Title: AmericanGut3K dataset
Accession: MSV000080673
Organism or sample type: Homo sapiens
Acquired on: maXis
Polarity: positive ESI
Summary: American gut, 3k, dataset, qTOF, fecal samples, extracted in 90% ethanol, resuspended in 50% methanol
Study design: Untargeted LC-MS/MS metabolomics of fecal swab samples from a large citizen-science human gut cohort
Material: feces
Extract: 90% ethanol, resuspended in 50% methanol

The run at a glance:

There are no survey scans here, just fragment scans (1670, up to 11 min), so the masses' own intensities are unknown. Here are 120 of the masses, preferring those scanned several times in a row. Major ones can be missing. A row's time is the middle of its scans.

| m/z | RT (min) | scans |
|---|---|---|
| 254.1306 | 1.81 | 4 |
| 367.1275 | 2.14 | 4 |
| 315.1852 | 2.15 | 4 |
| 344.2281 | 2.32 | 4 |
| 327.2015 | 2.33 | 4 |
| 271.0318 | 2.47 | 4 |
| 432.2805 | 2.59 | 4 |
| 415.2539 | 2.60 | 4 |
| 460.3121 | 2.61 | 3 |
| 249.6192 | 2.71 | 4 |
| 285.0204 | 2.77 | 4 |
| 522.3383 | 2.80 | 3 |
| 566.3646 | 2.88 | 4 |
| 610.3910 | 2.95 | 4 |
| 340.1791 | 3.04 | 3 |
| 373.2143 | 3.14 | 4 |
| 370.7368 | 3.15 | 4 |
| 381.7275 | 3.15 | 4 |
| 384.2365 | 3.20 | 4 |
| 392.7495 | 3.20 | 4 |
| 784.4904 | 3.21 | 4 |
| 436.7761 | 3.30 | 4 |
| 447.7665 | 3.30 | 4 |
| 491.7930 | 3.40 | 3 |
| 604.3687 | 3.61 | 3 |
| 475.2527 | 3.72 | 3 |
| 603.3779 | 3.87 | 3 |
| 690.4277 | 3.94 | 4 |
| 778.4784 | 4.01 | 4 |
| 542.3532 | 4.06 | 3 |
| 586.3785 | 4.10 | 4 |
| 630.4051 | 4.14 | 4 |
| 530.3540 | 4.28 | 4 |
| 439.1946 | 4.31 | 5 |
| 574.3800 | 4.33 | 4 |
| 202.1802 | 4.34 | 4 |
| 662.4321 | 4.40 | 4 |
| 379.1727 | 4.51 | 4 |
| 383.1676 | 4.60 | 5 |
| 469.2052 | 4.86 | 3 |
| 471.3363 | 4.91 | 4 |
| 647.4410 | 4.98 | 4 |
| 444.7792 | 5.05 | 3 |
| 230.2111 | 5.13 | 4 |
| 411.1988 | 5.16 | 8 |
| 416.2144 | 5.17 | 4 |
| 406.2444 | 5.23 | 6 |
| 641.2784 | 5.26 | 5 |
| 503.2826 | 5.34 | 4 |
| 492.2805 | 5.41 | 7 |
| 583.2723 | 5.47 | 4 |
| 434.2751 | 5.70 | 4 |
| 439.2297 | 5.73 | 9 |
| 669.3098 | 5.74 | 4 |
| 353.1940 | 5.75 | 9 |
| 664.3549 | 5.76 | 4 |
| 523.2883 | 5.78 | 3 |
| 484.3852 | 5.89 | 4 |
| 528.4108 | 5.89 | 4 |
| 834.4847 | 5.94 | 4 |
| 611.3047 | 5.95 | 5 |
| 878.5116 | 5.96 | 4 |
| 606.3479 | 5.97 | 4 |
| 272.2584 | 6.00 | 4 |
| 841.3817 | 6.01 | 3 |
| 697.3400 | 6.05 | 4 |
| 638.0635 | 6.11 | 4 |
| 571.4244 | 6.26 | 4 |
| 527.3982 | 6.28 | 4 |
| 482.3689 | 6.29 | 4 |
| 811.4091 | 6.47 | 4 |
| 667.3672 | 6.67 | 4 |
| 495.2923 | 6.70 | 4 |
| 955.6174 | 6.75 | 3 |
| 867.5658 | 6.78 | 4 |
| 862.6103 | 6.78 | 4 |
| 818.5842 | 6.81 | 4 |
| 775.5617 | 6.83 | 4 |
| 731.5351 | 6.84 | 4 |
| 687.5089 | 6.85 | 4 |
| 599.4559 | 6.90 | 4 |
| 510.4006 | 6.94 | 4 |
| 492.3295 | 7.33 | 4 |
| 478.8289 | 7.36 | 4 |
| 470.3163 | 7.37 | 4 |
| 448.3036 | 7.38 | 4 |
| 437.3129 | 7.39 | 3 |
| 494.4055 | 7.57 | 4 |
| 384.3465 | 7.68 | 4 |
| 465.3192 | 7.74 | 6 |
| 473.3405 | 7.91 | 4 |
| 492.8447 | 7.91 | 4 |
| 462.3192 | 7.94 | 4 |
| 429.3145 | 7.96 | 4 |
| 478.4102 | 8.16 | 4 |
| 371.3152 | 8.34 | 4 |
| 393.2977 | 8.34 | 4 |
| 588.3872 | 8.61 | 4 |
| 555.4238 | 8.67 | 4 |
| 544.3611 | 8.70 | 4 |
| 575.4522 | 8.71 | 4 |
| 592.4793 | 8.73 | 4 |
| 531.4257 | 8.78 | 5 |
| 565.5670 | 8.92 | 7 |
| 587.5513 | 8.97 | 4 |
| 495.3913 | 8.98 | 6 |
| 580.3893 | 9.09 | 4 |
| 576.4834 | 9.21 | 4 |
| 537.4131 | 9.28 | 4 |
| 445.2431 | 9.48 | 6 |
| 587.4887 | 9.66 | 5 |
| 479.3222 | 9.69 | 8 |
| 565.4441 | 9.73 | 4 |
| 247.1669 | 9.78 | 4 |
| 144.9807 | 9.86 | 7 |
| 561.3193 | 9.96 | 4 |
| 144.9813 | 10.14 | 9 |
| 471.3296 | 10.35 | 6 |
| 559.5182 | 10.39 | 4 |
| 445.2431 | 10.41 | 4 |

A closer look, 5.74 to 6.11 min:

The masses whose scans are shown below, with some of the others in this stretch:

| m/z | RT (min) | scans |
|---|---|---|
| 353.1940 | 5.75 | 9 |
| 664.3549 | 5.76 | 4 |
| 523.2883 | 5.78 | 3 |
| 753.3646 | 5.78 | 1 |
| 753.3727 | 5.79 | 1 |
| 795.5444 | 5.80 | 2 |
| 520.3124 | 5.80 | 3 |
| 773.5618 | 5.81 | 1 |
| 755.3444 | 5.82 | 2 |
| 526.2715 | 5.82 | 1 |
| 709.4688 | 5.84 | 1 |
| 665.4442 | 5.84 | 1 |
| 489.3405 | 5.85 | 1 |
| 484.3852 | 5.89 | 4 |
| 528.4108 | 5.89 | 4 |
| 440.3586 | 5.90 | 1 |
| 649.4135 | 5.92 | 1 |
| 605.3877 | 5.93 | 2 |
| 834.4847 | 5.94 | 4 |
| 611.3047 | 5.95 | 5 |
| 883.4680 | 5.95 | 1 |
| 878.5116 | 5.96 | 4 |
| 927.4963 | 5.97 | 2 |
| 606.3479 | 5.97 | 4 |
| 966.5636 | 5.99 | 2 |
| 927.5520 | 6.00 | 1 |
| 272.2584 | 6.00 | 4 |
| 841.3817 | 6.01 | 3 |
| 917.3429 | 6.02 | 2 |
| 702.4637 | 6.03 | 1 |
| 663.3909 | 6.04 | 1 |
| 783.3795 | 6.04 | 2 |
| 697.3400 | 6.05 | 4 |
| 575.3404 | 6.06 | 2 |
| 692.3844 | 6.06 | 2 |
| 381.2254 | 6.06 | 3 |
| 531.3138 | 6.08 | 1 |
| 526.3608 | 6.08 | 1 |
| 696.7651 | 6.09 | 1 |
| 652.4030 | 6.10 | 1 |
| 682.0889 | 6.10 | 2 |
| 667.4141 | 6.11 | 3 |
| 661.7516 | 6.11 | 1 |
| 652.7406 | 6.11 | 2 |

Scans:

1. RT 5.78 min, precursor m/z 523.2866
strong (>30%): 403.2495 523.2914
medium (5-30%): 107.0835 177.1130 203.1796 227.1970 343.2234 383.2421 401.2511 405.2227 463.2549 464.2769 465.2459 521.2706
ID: Losses from the precursor: C6H12O6 to 343.2234.

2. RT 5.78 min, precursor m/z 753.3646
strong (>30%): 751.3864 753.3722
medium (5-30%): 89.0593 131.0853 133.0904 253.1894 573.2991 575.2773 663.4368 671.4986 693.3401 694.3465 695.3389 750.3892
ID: Losses from the precursor: C6H12O6 to 573.2991. By mass alone: 131.0853 C10H11+, 89.0593 C4H9O2+.

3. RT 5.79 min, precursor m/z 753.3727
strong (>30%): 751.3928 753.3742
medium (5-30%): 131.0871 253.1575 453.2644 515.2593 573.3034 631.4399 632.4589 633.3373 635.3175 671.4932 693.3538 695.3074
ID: Losses from the precursor: C2H4O2 to 693.3538.

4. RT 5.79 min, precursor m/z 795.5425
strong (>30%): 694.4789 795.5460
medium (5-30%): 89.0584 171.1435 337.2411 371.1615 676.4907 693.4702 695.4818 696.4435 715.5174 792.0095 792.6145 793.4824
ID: Best ion formula, uncertain: C39H80NaO14+. This ion alone may not settle the call.

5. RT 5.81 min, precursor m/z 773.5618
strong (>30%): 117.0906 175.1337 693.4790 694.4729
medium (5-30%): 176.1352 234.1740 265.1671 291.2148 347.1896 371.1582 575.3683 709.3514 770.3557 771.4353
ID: Best ion formula, uncertain: C39H81O14+. A better scan would help confirm this.

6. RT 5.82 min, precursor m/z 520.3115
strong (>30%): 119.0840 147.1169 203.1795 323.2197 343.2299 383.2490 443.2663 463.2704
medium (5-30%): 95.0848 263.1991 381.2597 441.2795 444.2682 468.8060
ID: Best ion formula, uncertain: C25H46NO10+. A better scan would help confirm this.

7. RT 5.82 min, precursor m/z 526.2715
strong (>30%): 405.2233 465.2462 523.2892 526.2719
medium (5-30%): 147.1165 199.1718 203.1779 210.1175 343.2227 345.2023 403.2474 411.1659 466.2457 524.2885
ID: By mass alone: 147.1165 C11H15+.

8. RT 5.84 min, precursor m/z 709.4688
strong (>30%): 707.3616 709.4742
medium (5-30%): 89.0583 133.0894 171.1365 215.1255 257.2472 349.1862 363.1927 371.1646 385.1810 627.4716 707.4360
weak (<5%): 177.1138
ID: Best ion formula, uncertain: C34H70NaO13+. This ion alone may not settle the call.

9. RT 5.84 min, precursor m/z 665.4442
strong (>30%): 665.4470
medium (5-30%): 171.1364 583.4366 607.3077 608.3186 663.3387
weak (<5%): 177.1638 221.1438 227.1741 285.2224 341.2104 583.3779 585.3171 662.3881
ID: Best ion formula, uncertain: C32H66NaO12+. This ion alone may not settle the call.

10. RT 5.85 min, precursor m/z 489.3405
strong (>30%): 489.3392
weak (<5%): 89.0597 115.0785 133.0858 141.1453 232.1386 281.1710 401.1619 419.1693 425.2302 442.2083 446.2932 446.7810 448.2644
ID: Best ion formula, uncertain: C24H50NaO8+. This ion alone may not settle the call.

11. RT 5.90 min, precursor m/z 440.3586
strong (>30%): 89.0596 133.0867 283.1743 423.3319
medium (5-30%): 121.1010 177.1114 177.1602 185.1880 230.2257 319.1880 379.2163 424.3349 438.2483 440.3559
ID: C22H50NO7+; most likely C22H46O7 as [M+NH4]+. No structure assigned. Likely class: Organooxygen compounds. A better scan would help confirm this.
Structure candidates for C22H46O7 [M+NH4]+, most likely first:
CCCCCCCCCCOCCOCCOCCOCCOCCOCCO: 0.37
CCCCCCCCC(C)OCCOCCOCCOCCOCCOCCO (in silico): 0.04
CCCCCC(CCC)COCCOCCOCCOCCOCCOCCO: 0.04
not listed: 0.55
Assigned peaks:
89.0596 C4H9O2+
121.1010 C9H13+
283.1743 C12H27O7+
423.3319 C22H47O7+ (NH3 lost)
440.3559 precursor

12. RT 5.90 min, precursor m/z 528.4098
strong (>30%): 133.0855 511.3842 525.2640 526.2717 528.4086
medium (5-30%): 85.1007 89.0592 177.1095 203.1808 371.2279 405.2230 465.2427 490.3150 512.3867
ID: C26H58NO9+; most likely C26H54O9 as [M+NH4]+. No structure assigned.

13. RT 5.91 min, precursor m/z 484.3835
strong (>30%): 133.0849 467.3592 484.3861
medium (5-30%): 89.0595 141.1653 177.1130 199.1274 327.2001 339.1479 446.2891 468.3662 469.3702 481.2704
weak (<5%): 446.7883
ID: Best ion formula, uncertain: C24H54NO8+. A better scan would help confirm this.
Structure candidates for C24H50O8 [M+NH4]+, most likely first:
CCCCCCCCCCOCCOCCOCCOCCOCCOCCOCCO: 0.24
not listed: 0.76
Assigned peaks:
89.0595 C4H9O2+
327.2001 C14H31O8+
467.3592 C24H51O8+ (NH3 lost)
484.3861 precursor

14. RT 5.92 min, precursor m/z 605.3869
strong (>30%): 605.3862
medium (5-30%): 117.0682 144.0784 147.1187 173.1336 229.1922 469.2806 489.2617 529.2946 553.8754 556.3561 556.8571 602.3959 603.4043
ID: The ion is C29H58NaO11+. This ion alone may not settle the call.

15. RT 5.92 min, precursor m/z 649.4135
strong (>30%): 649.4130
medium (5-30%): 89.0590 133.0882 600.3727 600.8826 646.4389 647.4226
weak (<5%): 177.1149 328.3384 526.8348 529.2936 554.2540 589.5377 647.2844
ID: The ion is C31H62NaO12+. This ion alone may not settle the call.

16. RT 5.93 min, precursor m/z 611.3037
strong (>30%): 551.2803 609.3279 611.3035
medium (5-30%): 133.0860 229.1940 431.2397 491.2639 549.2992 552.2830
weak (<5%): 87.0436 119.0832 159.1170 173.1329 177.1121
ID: Best ion formula, uncertain: C29H48NaO12+. A better scan would help confirm this.
Assigned peaks:
87.0436 C4H7O2+
159.1170 C12H15+
173.1329 C13H17+
229.1940 C17H25+
431.2397 C23H36NaO6+
491.2639 C27H39O8+
549.2992 C28H46NaO9+ (CH2O3 lost)
551.2803 C27H44NaO10+ (C2H4O2 lost)
611.3035 precursor

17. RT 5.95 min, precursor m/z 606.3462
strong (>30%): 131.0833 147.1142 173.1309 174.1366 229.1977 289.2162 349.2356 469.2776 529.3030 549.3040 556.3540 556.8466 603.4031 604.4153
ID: Best ion formula, uncertain: C29H52NO12+. A better scan would help confirm this.

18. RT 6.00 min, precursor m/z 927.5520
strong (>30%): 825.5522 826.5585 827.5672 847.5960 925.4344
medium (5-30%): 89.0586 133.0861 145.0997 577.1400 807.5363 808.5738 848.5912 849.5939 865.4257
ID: Losses from the precursor: SO3 to 847.5960. By mass alone: 89.0586 C4H9O2+.

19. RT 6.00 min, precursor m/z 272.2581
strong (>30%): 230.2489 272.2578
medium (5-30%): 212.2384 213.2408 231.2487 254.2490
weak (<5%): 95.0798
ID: The ion is C16H34NO2+. A better scan would help confirm this.

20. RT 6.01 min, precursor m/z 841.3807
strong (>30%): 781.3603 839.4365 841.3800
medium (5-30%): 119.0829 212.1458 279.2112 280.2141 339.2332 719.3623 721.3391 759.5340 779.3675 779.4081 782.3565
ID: Best ion formula, uncertain: C41H54N8NaO10+. A better scan would help confirm this.
Assigned peaks:
279.2112 C21H27+
781.3603 C39H50N8NaO8+ (C2H4O2 lost)
782.3565 C40H51N6NaO9+•
841.3800 precursor

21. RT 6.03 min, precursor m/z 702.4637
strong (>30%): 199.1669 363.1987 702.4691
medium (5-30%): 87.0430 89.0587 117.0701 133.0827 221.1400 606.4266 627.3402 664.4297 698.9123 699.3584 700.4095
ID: By mass alone: 117.0701 C9H9+, 89.0587 C4H9O2+, 87.0430 C4H7O2+.

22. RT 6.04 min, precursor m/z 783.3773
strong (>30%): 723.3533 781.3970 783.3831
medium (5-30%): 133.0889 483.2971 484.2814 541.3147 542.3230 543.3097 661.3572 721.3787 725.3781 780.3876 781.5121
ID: Losses from the precursor: C2H4O2 to 723.3533.

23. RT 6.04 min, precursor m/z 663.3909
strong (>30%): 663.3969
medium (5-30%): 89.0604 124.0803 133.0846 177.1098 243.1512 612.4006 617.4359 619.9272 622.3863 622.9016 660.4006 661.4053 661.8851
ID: Best ion formula, uncertain: C33H59O13+. A better scan would help confirm this.

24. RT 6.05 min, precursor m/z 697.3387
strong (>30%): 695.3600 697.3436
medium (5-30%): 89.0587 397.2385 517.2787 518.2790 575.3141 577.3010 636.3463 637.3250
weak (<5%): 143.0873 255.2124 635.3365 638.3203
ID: Best ion formula, uncertain: C33H54NaO14+. A better scan would help confirm this.

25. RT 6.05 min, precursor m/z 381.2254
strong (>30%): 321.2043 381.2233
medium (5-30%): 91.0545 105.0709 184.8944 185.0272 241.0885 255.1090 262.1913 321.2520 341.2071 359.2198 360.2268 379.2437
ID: Best ion formula, uncertain: C19H34NaO6+. A better scan would help confirm this.

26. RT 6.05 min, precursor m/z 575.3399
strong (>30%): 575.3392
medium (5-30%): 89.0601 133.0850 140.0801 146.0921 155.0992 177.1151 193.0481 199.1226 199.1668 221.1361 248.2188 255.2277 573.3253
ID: Best ion formula, uncertain: C29H51O11+. A better scan would help confirm this.

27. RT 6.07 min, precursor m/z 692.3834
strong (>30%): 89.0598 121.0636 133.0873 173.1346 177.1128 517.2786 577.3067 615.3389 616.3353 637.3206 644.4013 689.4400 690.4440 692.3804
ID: Best ion formula, uncertain: C33H58NO14+. A better scan would help confirm this.

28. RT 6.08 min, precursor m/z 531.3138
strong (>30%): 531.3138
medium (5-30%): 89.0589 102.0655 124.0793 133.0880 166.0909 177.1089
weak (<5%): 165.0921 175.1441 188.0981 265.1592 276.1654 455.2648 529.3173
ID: By mass alone: 102.0655 C3H8N3O+, 89.0589 C4H9O2+.

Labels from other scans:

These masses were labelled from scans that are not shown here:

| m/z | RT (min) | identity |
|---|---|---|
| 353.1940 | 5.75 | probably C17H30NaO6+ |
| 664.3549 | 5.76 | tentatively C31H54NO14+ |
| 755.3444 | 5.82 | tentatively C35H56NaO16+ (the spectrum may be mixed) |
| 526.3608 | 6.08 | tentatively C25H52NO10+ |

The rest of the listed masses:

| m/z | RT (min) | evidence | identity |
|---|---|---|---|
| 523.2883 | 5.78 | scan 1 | no label |
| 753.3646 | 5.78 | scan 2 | no label |
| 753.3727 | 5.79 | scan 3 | no label |
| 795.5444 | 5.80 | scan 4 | tentatively C39H80NaO14+ |
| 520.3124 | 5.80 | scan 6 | tentatively C25H46NO10+ |
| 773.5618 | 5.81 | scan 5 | tentatively C39H81O14+ |
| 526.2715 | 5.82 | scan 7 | no label |
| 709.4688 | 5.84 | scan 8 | tentatively C34H70NaO13+ |
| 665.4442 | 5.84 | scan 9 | tentatively C32H66NaO12+ |
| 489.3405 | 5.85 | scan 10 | tentatively C24H50NaO8+ |
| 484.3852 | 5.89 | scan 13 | tentatively C24H54NO8+ |
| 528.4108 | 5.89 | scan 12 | probably C26H54O9 [M+NH4]+ |
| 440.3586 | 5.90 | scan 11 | probably C22H46O7 [M+NH4]+ |
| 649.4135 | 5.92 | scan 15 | probably C31H62NaO12+ |
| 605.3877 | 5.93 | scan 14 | probably C29H58NaO11+ |
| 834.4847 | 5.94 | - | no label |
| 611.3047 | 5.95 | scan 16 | tentatively C29H48NaO12+ |
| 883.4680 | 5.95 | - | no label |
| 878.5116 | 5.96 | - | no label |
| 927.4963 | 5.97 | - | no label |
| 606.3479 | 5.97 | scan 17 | tentatively C29H52NO12+ |
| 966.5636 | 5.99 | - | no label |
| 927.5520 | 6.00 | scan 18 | no label |
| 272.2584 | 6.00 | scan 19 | probably C16H34NO2+ |
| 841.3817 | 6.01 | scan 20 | tentatively C41H54N8NaO10+ |
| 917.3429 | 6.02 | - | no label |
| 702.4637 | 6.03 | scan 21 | no label |
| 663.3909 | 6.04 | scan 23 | tentatively C33H59O13+ |
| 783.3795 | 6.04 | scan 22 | no label |
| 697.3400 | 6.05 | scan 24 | tentatively C33H54NaO14+ |
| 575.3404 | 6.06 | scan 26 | tentatively C29H51O11+ |
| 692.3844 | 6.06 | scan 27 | tentatively C33H58NO14+ |
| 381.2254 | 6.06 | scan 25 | tentatively C19H34NaO6+ |
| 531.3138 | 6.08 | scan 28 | no label |
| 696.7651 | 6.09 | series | probably a PEG-type polymer or detergent, one of a series with steps of C2H4O |
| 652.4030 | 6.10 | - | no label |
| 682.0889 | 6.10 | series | probably a PEG-type polymer or detergent, one of a series with steps of C2H4O |
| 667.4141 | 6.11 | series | probably a PEG-type polymer or detergent, one of a series with steps of C2H4O |
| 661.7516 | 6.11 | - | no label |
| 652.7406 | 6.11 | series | probably a PEG-type polymer or detergent, one of a series with steps of C2H4O |